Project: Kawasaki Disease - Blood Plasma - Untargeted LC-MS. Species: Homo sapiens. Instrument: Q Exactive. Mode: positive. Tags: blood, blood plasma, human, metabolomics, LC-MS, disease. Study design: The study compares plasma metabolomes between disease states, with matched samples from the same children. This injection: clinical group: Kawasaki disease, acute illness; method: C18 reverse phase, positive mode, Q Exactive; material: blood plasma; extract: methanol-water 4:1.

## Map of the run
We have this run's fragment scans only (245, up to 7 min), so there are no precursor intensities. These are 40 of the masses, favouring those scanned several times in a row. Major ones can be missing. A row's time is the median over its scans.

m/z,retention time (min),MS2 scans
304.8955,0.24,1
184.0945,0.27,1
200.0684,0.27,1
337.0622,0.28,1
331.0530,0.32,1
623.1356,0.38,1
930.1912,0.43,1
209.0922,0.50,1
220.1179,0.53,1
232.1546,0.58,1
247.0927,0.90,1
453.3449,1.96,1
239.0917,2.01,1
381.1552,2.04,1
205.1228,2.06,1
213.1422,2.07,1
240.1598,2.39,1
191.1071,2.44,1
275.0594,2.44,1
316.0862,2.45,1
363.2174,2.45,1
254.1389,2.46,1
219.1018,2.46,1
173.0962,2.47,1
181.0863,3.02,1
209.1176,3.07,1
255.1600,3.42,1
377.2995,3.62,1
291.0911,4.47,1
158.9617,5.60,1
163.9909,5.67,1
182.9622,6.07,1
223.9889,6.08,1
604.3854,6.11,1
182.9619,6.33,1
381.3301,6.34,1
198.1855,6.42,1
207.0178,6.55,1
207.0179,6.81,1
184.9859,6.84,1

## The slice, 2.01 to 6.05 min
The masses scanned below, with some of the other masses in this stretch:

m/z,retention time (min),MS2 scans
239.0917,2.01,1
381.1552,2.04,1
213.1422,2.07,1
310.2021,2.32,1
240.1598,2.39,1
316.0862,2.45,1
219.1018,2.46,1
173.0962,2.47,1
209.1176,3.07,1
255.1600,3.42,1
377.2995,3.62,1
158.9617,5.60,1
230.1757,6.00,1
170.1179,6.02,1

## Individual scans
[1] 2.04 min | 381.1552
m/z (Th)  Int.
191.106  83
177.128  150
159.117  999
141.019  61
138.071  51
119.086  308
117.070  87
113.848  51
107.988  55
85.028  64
Composition C19H25O8+; not identified further. Confidence 1.00.
Peak formulas, by exact mass:
- 191.106 = C12H15O2+
- 177.128 = C12H17O+
- 159.117 = C12H15+
- 141.019 = C6H5O4+
- 119.086 = C9H11+
- 117.070 = C9H9+
- 85.028 = C4H5O2+

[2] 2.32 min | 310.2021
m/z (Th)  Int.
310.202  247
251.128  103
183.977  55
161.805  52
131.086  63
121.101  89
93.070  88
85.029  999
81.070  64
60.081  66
Fragments are those of a acylcarnitine. Mass fits CAR 10:3, C17H27NO4, as [M+H]+. Double-bond position and branching are not determined.
Peak formulas, by exact mass:
- 310.202 = precursor
- 251.128 = C14H19O4+ loss of C3H9N
- 131.086 = C10H11+
- 121.101 = C9H13+
- 93.070 = C7H9+
- 85.029 = C4H5O2+
- 81.070 = C6H9+
- 60.081 = C3H10N+

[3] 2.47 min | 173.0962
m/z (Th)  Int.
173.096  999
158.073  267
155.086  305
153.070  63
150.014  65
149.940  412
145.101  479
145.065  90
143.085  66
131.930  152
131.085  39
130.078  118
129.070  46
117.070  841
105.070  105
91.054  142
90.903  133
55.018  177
Composition C12H13O+; not identified further. May be an in-source fragment. Confidence 1.00.
Peak formulas, by exact mass:
- 173.096 = precursor
- 158.073 = C11H10O+•
- 155.086 = C12H11+ loss of H2O
- 145.101 = C11H13+ loss of CO
- 145.065 = C10H9O+ loss of C2H4
- 143.085 = C11H11+ loss of CH2O
- 131.085 = C10H11+ loss of C2H2O
- 130.078 = C10H10+•
- 129.070 = C10H9+ loss of C2H4O
- 117.070 = C9H9+ loss of C3H4O
- 105.070 = C8H9+ loss of C4H4O
- 91.054 = C7H7+ loss of C5H6O
- 55.018 = C3H3O+

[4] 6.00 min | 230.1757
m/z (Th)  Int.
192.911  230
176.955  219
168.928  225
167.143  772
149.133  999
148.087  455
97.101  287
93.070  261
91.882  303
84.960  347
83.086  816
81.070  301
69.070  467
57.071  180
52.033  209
Composition C12H24NO3+; not identified further. Confidence 0.98.
Peak formulas, by exact mass:
- 167.143 = C11H19O+ loss of CH5NO2
- 149.133 = C11H17+
- 97.101 = C7H13+
- 93.070 = C7H9+
- 83.086 = C6H11+
- 81.070 = C6H9+
- 69.070 = C5H9+
- 57.071 = C4H9+

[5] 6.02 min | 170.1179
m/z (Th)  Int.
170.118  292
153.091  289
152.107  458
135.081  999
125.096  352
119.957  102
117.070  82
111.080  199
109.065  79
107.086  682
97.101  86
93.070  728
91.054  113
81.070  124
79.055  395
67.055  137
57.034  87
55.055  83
Composition C9H16NO2+; not identified further. Confidence 1.00.
Peak formulas, by exact mass:
- 170.118 = precursor
- 153.091 = C9H13O2+ loss of NH3
- 152.107 = C9H14NO+ loss of H2O
- 135.081 = C9H11O+ loss of H2O + NH3
- 125.096 = C8H13O+ loss of CH3NO
- 117.070 = C9H9+ loss of 2 H2O + NH3
- 111.080 = C7H11O+ loss of C2H5NO
- 109.065 = C7H9O+ loss of C2H7NO
- 107.086 = C8H11+ loss of CH5NO2
- 97.101 = C7H13+ loss of C2H3NO2
- 93.070 = C7H9+ loss of C2H7NO2
- 91.054 = C7H7+
- 81.070 = C6H9+ loss of C3H7NO2
- 79.055 = C6H7+ loss of C3H9NO2
- 67.055 = C5H7+
- 57.034 = C3H5O+
- 55.055 = C4H7+

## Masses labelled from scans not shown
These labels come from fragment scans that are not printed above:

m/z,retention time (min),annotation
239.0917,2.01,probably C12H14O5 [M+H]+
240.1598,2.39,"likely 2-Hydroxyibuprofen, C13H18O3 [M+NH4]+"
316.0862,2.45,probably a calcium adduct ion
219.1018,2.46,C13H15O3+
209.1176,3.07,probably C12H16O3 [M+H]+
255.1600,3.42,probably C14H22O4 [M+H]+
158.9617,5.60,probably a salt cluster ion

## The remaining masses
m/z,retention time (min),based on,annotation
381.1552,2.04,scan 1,C19H25O8+
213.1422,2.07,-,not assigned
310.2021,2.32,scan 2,"CAR 10:3, C17H27NO4 [M+H]+"
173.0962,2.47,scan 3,C12H13O+
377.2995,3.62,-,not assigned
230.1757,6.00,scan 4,C12H24NO3+
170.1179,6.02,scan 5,C9H16NO2+